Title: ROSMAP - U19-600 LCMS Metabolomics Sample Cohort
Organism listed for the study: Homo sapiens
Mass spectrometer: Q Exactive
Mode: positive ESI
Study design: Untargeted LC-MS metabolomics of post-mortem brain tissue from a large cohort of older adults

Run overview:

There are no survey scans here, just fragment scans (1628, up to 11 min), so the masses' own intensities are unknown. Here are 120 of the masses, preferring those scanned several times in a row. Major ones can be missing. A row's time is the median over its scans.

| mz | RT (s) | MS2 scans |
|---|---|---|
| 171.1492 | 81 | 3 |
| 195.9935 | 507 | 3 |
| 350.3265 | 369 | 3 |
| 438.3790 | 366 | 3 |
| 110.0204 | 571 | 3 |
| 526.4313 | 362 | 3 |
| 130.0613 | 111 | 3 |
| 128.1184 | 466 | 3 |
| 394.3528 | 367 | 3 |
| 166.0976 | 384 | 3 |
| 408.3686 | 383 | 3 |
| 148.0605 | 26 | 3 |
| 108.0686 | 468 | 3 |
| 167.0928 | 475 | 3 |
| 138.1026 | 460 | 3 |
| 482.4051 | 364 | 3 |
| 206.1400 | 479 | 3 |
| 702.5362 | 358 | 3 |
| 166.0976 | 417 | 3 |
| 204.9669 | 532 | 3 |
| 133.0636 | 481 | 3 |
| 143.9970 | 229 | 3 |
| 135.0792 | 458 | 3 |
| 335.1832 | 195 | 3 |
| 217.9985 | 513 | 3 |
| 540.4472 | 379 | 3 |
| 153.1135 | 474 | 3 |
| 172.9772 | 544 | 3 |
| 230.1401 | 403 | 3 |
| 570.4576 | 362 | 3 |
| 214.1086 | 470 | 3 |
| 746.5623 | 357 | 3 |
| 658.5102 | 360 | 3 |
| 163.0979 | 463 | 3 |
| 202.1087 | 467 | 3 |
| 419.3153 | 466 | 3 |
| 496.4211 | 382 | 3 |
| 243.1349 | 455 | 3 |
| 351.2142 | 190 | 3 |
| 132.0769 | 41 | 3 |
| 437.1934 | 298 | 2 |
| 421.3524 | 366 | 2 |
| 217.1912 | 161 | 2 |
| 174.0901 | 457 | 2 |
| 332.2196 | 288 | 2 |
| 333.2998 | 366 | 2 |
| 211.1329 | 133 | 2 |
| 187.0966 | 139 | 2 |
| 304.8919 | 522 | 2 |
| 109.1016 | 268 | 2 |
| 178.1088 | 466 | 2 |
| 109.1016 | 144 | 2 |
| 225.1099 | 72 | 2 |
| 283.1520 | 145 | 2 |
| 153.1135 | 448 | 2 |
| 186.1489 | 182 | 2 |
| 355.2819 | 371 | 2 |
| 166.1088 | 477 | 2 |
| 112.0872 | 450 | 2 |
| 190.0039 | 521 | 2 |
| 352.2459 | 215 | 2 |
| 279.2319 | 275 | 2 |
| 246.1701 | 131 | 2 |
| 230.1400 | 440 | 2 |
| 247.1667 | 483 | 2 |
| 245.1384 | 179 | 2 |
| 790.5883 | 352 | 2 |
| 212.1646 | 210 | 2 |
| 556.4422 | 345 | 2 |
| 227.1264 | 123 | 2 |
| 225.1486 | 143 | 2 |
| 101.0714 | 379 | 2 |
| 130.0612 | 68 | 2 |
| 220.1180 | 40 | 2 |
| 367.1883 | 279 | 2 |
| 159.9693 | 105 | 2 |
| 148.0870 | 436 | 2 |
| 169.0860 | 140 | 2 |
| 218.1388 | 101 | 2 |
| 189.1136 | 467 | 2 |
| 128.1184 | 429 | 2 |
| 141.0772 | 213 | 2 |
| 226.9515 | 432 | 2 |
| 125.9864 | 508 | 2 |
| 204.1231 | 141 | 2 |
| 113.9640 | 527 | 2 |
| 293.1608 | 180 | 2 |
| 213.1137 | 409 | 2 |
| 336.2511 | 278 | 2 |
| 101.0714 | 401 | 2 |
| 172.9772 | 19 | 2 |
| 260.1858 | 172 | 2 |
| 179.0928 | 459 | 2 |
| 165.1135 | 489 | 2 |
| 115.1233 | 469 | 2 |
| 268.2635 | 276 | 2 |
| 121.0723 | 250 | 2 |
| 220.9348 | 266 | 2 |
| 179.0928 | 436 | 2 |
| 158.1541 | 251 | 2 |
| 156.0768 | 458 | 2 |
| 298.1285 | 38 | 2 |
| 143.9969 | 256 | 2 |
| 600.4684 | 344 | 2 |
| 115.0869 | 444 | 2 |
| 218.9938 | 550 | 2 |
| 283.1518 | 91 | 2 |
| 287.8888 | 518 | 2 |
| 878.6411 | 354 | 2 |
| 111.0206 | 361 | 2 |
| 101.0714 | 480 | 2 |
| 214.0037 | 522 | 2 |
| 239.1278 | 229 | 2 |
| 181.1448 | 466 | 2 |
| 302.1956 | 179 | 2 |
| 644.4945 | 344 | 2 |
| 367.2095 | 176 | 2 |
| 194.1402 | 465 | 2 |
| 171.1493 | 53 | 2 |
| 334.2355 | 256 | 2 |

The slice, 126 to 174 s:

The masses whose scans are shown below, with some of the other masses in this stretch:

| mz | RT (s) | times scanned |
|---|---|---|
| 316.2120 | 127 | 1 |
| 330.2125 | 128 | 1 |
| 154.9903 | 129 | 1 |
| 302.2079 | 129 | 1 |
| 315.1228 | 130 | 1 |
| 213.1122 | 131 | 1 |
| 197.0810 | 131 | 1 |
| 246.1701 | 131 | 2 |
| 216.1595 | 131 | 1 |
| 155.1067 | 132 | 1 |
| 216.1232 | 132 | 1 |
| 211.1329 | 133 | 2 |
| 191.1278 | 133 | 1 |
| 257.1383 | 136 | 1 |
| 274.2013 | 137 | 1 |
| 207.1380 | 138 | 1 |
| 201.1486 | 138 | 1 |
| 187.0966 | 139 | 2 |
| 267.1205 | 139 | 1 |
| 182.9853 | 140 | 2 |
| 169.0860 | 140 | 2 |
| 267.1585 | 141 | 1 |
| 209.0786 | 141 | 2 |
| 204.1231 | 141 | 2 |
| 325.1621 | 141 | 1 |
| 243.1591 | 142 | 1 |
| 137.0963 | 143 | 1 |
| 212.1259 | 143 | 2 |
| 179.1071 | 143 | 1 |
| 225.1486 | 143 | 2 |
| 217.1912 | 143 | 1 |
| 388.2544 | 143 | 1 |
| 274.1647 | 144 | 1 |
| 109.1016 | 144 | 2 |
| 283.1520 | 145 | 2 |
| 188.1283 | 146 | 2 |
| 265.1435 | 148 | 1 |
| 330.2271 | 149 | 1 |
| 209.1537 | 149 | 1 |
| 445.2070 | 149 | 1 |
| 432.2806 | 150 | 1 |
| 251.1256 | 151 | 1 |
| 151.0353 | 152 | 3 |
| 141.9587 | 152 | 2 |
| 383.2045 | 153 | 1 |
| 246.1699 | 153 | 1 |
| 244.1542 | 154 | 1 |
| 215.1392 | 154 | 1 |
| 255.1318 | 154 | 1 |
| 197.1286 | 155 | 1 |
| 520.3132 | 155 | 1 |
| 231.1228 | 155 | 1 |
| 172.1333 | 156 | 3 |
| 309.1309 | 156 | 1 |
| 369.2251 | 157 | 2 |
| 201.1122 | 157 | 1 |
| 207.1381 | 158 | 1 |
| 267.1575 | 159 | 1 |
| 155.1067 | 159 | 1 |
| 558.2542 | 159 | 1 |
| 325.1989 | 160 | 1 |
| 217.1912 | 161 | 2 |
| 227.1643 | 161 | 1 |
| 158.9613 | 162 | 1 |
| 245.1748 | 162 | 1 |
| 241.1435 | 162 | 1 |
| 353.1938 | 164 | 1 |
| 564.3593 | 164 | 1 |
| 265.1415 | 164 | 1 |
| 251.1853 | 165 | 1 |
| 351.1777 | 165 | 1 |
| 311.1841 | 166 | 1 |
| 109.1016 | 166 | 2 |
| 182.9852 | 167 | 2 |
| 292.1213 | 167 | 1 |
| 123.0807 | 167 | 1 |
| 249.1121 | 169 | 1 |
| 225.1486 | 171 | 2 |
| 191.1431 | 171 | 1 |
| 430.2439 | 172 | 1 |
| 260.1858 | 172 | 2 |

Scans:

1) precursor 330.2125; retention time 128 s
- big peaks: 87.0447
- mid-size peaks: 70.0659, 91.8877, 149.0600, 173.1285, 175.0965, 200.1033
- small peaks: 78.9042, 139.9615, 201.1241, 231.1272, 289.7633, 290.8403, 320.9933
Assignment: Small ions: 173.1285 C8H17N2O2+, 87.0447 C4H7O2+.

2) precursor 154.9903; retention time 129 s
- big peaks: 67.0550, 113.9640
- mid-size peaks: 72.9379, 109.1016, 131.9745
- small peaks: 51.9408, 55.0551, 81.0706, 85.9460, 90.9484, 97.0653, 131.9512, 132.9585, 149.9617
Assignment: Probably not a sample metabolite as such: iron adduct ion, FeC4H7N2O+. Confidence 0.94.

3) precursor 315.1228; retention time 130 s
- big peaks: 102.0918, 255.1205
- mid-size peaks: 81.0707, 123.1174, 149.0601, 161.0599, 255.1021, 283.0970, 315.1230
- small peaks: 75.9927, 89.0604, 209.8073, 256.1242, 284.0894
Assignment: Ion formula C18H19O5+; adduct and structure open. A better scan would help confirm this.

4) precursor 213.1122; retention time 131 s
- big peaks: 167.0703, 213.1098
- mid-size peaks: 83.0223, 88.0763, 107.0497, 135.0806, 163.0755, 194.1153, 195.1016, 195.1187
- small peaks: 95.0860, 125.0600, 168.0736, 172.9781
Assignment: Precursor loses H2O to 195.1016, C2H6O to 167.0703. Small ions: 135.0806 C9H11O+, 125.0600 C7H9O2+, 107.0497 C7H7O+, 95.0860 C7H11+, 88.0763 C4H10NO+.

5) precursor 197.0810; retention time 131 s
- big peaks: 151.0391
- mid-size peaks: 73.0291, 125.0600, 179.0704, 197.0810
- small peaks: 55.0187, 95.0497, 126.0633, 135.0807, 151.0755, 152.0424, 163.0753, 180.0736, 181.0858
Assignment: Tentatively beta-Hydroxypropiovanillone, COc1cc(C(=O)CCO)ccc1O (C10H12O4, [M+H]+). Confidence 0.56.
Possible structures for C10H12O4 [M+H]+ (probability):
  beta-Hydroxypropiovanillone, COc1cc(C(=O)CCO)ccc1O, p=0.56
  3-hydroxy-1-(3-hydroxy-4-methoxyphenyl)propan-1-one, COc1ccc(C(=O)CCO)cc1O, p=0.03
  something else, p=0.41
Fragment ions:
  73.0291 = C3H5O2+
  125.0600 = C7H9O2+
  151.0391 = C8H7O3+
  151.0755 = C9H11O2+
  179.0704 = C10H11O3+
  197.0810 = precursor

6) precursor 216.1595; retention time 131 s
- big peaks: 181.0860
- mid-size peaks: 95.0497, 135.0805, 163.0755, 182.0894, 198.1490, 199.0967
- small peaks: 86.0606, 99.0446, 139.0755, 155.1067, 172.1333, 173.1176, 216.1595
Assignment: Ion formula probably C11H22NO3+. Much of the strong signal is not assigned to this ion.

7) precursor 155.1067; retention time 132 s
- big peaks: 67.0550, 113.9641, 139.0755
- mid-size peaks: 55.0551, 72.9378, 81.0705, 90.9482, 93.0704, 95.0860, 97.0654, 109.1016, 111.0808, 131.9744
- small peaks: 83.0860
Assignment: C9H15O2+; most likely C9H14O2 as [M+H]+. No structure assigned. Confidence 0.88.
Fragment ions:
  55.0551 = C4H7+
  67.0550 = C5H7+
  81.0705 = C6H9+
  83.0860 = C6H11+
  93.0704 = C7H9+
  95.0860 = C7H11+
  97.0654 = C6H9O+
  109.1016 = C8H13+
  111.0808 = C7H11O+
  139.0755 = C8H11O2+

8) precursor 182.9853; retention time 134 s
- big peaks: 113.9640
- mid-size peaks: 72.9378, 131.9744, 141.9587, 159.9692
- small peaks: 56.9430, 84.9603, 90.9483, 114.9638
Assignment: Reads as inorganic or metal-containing ion. Confidence 0.80.

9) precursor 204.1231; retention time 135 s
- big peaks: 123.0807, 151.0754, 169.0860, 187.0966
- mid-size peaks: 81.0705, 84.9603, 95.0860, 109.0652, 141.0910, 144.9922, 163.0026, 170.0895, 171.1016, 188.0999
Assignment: Ion formula C9H18NO4+; adduct and structure open. Confidence 1.00.
Fragment ions:
  81.0705 = C6H9+
  95.0860 = C7H11+
  109.0652 = C7H9O+
  123.0807 = C8H11O+
  141.0910 = C8H13O2+
  151.0754 = C9H11O2+
  169.0860 = C9H13O3+
  187.0966 = C9H15O4+

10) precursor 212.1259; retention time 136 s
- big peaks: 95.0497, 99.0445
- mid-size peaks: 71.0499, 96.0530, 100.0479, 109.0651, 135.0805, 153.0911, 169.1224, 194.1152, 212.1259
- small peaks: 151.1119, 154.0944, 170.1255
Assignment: Precursor loses H2O to 194.1152. Ranked ion formulas (unconfirmed): C9H19NNaO3+ 0.14.

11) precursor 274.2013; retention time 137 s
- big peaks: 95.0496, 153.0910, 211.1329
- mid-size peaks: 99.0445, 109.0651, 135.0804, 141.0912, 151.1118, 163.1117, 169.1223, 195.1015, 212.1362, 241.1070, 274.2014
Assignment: Ion formula probably C14H28NO4+. Confidence 0.72.
Fragment ions:
  95.0496 = C6H7O+
  99.0445 = C5H7O2+
  109.0651 = C7H9O+
  135.0804 = C9H11O+
  141.0912 = C8H13O2+
  163.1117 = C11H15O+
  169.1223 = C10H17O2+
  211.1329 = C12H19O3+
  274.2014 = precursor

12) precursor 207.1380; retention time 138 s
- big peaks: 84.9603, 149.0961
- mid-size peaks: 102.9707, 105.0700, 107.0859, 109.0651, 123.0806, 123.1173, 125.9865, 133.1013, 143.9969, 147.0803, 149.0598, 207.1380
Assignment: Ion formula C13H19O2+; adduct and structure open. Confidence 1.00.
Fragment ions:
  105.0700 = C8H9+
  107.0859 = C8H11+
  109.0651 = C7H9O+
  123.0806 = C8H11O+
  123.1173 = C9H15+
  133.1013 = C10H13+
  147.0803 = C10H11O+
  149.0598 = C9H9O2+
  149.0961 = C10H13O+
  207.1380 = precursor

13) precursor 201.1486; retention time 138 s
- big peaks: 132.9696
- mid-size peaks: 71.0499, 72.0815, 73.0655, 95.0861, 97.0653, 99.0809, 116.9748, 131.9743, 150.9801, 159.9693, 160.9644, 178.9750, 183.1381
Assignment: Ion formula probably C11H21O3+. Much of the strong signal is not assigned to this ion.

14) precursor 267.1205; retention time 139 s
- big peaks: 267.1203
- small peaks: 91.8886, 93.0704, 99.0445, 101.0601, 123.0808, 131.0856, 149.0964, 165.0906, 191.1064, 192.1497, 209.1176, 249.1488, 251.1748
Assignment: C12H20NaO5+; most likely C12H20O5 as [M+Na]+. No structure assigned. A better scan would help confirm this. Confidence 0.70.
Fragment ions:
  93.0704 = C7H9+
  99.0445 = C5H7O2+
  101.0601 = C5H9O2+
  123.0808 = C8H11O+
  131.0856 = C10H11+
  149.0964 = C10H13O+
  165.0906 = C10H13O2+
  191.1064 = C12H15O2+
  209.1176 = C12H17O3+
  267.1203 = precursor

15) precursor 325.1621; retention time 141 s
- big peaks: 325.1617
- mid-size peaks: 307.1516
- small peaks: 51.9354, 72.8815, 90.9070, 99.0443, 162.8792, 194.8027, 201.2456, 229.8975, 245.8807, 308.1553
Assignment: Ion formula probably C15H26NaO6+.

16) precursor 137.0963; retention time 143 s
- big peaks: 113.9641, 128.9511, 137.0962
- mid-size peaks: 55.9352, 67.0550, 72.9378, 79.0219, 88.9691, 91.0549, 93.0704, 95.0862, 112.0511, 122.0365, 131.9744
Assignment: C9H13O+; most likely C9H12O as [M+H]+. No structure assigned.

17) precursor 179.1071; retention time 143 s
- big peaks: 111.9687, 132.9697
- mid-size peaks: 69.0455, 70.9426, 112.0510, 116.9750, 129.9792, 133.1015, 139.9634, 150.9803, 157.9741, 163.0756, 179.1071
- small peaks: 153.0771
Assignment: Ion formula probably C11H15O2+. Much of the strong signal is not assigned to this ion.

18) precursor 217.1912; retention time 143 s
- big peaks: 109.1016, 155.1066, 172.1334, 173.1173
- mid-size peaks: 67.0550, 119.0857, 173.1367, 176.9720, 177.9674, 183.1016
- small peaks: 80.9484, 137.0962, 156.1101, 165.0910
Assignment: Ion formula C11H25N2O2+; adduct and structure open. Another ion of the same compound would help confirm this. Confidence 0.90.
Fragment ions:
  67.0550 = C5H7+
  109.1016 = C8H13+
  119.0857 = C9H11+
  172.1334 = C9H18NO2+

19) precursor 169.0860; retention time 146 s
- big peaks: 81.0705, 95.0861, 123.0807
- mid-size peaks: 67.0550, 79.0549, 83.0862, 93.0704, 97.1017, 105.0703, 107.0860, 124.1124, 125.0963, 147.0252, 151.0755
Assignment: Ion formula C9H13O3+; adduct and structure open. Confidence 1.00.
Fragment ions:
  67.0550 = C5H7+
  79.0549 = C6H7+
  81.0705 = C6H9+
  83.0862 = C6H11+
  93.0704 = C7H9+
  95.0861 = C7H11+
  97.1017 = C7H13+
  105.0703 = C8H9+
  107.0860 = C8H11+
  123.0807 = C8H11O+
  125.0963 = C8H13O+
  151.0755 = C9H11O2+

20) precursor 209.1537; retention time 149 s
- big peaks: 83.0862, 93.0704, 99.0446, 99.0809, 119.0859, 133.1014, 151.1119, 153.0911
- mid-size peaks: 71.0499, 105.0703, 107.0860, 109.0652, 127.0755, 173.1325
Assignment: C13H21O2+; most likely C13H20O2 as [M+H]+. No structure assigned. Confidence 0.77.
Possible structures for C13H20O2 [M+H]+ (probability):
  CC(=O)C=CC12OC1(C)CCCC2(C)C, p=0.22
  3,5,5-trimethyl-4-(3-oxobutyl)cyclohex-2-en-1-one, CC(=O)CCC1C(C)=CC(=O)CC1(C)C, p=0.09
  something else, p=0.69
Fragment ions:
  71.0499 = C4H7O+
  83.0862 = C6H11+
  93.0704 = C7H9+
  99.0446 = C5H7O2+
  99.0809 = C6H11O+
  105.0703 = C8H9+
  107.0860 = C8H11+
  109.0652 = C7H9O+
  119.0859 = C9H11+
  127.0755 = C7H11O2+
  133.1014 = C10H13+
  151.1119 = C10H15O+
  153.0911 = C9H13O2+
  173.1325 = C13H17+

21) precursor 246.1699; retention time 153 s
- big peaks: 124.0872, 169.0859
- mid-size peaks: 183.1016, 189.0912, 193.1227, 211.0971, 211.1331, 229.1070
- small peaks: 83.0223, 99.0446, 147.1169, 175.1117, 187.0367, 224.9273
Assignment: Ion formula probably C12H24NO4+.

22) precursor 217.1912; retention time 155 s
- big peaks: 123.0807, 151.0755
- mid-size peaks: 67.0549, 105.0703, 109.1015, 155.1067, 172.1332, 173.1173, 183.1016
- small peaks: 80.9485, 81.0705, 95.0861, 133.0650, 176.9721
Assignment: Ion formula probably C11H25N2O2+. Another ion of the same compound would help confirm this. Much of the strong signal is not assigned to this ion.

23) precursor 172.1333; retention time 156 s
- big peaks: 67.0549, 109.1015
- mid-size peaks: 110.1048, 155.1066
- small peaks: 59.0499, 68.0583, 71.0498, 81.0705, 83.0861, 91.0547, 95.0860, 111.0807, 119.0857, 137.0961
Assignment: Ion formula C9H18NO2+; adduct and structure open. Confidence 1.00.
Fragment ions:
  59.0499 = C3H7O+
  67.0549 = C5H7+
  81.0705 = C6H9+
  83.0861 = C6H11+
  95.0860 = C7H11+
  109.1015 = C8H13+
  111.0807 = C7H11O+
  119.0857 = C9H11+
  137.0961 = C9H13O+
  155.1066 = C9H15O2+

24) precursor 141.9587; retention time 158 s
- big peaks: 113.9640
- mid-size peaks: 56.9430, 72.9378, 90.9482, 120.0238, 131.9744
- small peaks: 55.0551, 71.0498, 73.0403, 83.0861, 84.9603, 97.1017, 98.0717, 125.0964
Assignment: Reads as inorganic or metal-containing ion. Confidence 0.80.

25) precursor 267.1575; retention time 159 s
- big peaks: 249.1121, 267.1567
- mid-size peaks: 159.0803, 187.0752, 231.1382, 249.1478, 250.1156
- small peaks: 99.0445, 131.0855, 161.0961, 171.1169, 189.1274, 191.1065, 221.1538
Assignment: Ion formula probably C13H24NaO4+. A better scan would help confirm this.

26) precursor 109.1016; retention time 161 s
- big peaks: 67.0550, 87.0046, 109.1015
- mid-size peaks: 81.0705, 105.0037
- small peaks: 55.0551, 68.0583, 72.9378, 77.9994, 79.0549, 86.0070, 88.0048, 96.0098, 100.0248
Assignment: Ion formula C8H13+; adduct and structure open. May be an in-source fragment. Confidence 0.96.
Fragment ions:
  55.0551 = C4H7+
  67.0550 = C5H7+
  81.0705 = C6H9+
  109.1015 = precursor

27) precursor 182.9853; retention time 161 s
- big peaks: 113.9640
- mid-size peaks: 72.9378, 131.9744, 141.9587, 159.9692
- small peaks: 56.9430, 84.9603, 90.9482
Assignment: Reads as inorganic or metal-containing ion. Confidence 0.80.

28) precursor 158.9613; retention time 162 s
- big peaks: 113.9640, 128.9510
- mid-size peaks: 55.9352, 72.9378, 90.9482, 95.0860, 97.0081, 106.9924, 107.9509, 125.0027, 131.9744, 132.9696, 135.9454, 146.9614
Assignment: Reads as inorganic or metal-containing ion. Confidence 0.80.

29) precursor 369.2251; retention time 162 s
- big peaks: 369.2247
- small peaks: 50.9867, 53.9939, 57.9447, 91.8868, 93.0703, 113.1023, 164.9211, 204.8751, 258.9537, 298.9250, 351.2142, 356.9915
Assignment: Ion formula probably C18H34NaO6+. A better scan would help confirm this.

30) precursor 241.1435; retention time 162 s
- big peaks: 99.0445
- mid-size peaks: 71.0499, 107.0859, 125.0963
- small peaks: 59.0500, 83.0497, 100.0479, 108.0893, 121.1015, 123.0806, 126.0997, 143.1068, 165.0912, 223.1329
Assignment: C13H21O4+; most likely C13H20O4 as [M+H]+. No structure assigned. Confidence 0.86.
Possible structures for C13H20O4 [M+H]+ (probability):
  6,6-dimethylundecane-2,5,7,10-tetrone, CC(=O)CCC(=O)C(C)(C)C(=O)CCC(C)=O (in silico), p=0.13
  tridecane-2,5,9,12-tetrone, CC(=O)CCC(=O)CCCC(=O)CCC(C)=O, p=0.08
  CC12CCC3(OO1)C(C)(C)CCC(=O)C3(C)O2, p=0.03
  something else, p=0.76
Fragment ions:
  59.0500 = C3H7O+
  71.0499 = C4H7O+
  83.0497 = C5H7O+
  99.0445 = C5H7O2+
  107.0859 = C8H11+
  125.0963 = C8H13O+
  143.1068 = C8H15O2+
  165.0912 = C10H13O2+

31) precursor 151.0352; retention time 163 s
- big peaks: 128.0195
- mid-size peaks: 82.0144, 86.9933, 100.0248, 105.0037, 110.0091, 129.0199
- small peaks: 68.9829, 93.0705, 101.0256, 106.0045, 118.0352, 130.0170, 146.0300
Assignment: Probably not a sample metabolite as such: magnesium adduct ion, MgC5H7N2O2+. Confidence 0.79.

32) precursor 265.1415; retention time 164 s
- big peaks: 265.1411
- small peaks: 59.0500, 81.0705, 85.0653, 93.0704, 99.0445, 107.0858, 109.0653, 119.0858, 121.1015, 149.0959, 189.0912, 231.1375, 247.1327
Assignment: Ion formula probably C13H22NaO4+. Another ion of the same compound would help confirm this. Confidence 0.69.
Fragment ions:
  59.0500 = C3H7O+
  81.0705 = C6H9+
  85.0653 = C5H9O+
  93.0704 = C7H9+
  99.0445 = C5H7O2+
  107.0858 = C8H11+
  109.0653 = C7H9O+
  119.0858 = C9H11+
  121.1015 = C9H13+
  149.0959 = C10H13O+
  265.1411 = precursor

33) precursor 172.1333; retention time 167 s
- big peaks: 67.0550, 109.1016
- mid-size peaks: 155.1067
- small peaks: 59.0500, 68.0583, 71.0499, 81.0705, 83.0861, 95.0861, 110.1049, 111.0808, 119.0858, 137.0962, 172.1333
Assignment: C9H18NO2+; most likely C9H14O2 as [M+NH4]+. No structure assigned. Confidence 0.94.
Fragment ions:
  67.0550 = C5H7+
  81.0705 = C6H9+
  83.0861 = C6H11+
  95.0861 = C7H11+
  109.1016 = C8H13+
  111.0808 = C7H11O+
  119.0858 = C9H11+
  137.0962 = C9H13O+
  155.1067 = C9H15O2+
  172.1333 = precursor

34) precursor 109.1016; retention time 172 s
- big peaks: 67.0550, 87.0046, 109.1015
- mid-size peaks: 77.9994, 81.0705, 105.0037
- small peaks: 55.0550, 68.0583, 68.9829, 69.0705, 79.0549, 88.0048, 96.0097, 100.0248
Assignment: Ion formula C8H13+; adduct and structure open. A better scan would help confirm this.

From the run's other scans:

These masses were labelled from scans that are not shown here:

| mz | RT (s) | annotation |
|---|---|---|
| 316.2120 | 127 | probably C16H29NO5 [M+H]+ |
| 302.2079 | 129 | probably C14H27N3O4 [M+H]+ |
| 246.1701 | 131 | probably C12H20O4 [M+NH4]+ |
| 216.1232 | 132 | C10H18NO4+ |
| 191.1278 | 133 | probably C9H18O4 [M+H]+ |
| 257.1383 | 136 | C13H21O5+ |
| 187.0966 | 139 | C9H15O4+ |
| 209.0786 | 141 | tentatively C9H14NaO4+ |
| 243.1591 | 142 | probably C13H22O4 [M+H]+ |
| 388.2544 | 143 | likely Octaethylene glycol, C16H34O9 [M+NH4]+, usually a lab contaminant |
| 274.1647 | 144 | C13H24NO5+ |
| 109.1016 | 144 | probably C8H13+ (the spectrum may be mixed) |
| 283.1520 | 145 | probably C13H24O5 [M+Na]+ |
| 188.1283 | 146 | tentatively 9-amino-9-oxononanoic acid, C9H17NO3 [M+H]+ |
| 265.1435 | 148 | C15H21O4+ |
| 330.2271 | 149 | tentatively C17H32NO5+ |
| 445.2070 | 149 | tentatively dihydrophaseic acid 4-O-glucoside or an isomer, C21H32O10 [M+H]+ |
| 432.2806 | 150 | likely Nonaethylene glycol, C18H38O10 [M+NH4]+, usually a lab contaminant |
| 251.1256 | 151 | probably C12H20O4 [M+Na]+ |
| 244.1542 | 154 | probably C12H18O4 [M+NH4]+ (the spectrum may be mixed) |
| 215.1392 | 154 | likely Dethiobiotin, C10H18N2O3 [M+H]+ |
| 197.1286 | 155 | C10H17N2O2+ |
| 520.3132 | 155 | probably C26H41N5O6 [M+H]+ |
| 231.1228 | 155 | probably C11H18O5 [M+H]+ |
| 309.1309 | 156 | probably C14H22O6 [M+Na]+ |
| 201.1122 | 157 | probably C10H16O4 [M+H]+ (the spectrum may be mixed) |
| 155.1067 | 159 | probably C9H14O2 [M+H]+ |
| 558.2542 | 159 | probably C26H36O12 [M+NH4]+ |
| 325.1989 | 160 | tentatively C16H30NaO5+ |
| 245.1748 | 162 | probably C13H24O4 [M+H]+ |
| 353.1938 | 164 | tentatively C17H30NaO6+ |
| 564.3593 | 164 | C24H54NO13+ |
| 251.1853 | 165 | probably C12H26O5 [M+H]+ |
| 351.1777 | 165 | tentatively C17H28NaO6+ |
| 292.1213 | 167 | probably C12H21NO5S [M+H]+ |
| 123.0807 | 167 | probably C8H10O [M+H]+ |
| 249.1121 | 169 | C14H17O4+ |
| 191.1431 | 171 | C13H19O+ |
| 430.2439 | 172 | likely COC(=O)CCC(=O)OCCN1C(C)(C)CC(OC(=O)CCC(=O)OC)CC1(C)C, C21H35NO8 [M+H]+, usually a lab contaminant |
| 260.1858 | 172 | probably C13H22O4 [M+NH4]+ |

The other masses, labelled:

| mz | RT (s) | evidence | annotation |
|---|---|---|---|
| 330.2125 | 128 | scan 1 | not assigned |
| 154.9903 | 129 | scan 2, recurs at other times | probably an iron adduct ion (perhaps background, or a peak's tail) |
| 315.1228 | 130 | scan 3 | probably C18H19O5+ |
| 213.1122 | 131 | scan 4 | not assigned |
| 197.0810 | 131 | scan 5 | tentatively beta-Hydroxypropiovanillone, C10H12O4 [M+H]+ |
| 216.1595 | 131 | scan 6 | tentatively C11H22NO3+ (the spectrum may be mixed) |
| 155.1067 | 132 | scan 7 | probably C9H14O2 [M+H]+ |
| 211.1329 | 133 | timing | probably [M+H-H2O]+ of the molecule that gives 246.1701 (C12H20O4) |
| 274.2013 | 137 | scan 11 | tentatively C14H28NO4+ |
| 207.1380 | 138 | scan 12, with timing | probably [M+H-2H2O]+ of the molecule that gives 243.1591 (C13H22O4) |
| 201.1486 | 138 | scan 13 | tentatively C11H21O3+ (the spectrum may be mixed) |
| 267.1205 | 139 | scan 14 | probably C12H20O5 [M+Na]+ |
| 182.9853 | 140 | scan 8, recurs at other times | probably an inorganic or metal-containing ion (perhaps background, or a peak's tail) |
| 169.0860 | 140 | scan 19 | C9H13O3+ |
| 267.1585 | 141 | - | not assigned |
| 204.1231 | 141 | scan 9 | C9H18NO4+ |
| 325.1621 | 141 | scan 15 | tentatively C15H26NaO6+ |
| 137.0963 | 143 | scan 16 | probably C9H12O [M+H]+ |
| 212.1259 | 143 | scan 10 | not assigned |
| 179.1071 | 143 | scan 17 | tentatively C11H15O2+ (the spectrum may be mixed) |
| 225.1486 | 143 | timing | probably [M+H-H2O]+ of the molecule that gives 243.1591 (C13H22O4) |
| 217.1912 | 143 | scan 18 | probably C11H25N2O2+ |
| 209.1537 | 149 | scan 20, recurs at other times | probably C13H20O2 [M+H]+ (perhaps background, or a peak's tail) |
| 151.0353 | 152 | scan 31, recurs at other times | probably a magnesium adduct ion (perhaps background, or a peak's tail) |
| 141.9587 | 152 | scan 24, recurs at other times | probably an inorganic or metal-containing ion (perhaps background, or a peak's tail) |
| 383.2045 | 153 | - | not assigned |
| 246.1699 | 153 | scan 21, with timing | probably [M+NH4]+ of the molecule that gives 251.1256 (C12H20O4) |
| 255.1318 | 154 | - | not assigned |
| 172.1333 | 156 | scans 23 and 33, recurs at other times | probably C9H14O2 [M+NH4]+ (perhaps background, or a peak's tail) |
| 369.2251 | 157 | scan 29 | tentatively C18H34NaO6+ |
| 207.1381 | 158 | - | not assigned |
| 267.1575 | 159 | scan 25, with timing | probably [M+Na]+ of the molecule that gives 245.1748 (C13H24O4) |
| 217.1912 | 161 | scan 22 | tentatively C11H25N2O2+ (the spectrum may be mixed) |
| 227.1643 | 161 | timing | probably [M+H-H2O]+ of the molecule that gives 245.1748 (C13H24O4) |
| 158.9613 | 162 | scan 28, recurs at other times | probably an inorganic or metal-containing ion (perhaps background, or a peak's tail) |
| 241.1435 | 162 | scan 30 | probably C13H20O4 [M+H]+ |
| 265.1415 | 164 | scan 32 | tentatively C13H22NaO4+ |
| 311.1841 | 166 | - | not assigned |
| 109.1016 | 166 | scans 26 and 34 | probably C8H13+ |
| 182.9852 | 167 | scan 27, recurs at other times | probably an inorganic or metal-containing ion (perhaps background, or a peak's tail) |
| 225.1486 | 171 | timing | probably [M+H-H2O]+ of the molecule that gives 260.1858 (C13H22O4) |

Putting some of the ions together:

- At 131 s, 2 masses probably come from one molecule, C12H20O4: 246.1701 [M+NH4]+ and 211.1329 [M+H-H2O]+.
- At 142 s, 3 masses probably come from one molecule, C13H22O4: 243.1591 [M+H]+, 225.1486 [M+H-H2O]+ and 207.1380 [M+H-2H2O]+.
- At 151 s, 2 masses probably come from one molecule, C12H20O4: 251.1256 [M+Na]+ and 246.1699 [M+NH4]+.
- At 162 s, 3 masses probably come from one molecule, C13H24O4: 245.1748 [M+H]+, 267.1575 [M+Na]+ and 227.1643 [M+H-H2O]+.
- At 172 s, 2 masses probably come from one molecule, C13H22O4: 260.1858 [M+NH4]+ and 225.1486 [M+H-H2O]+.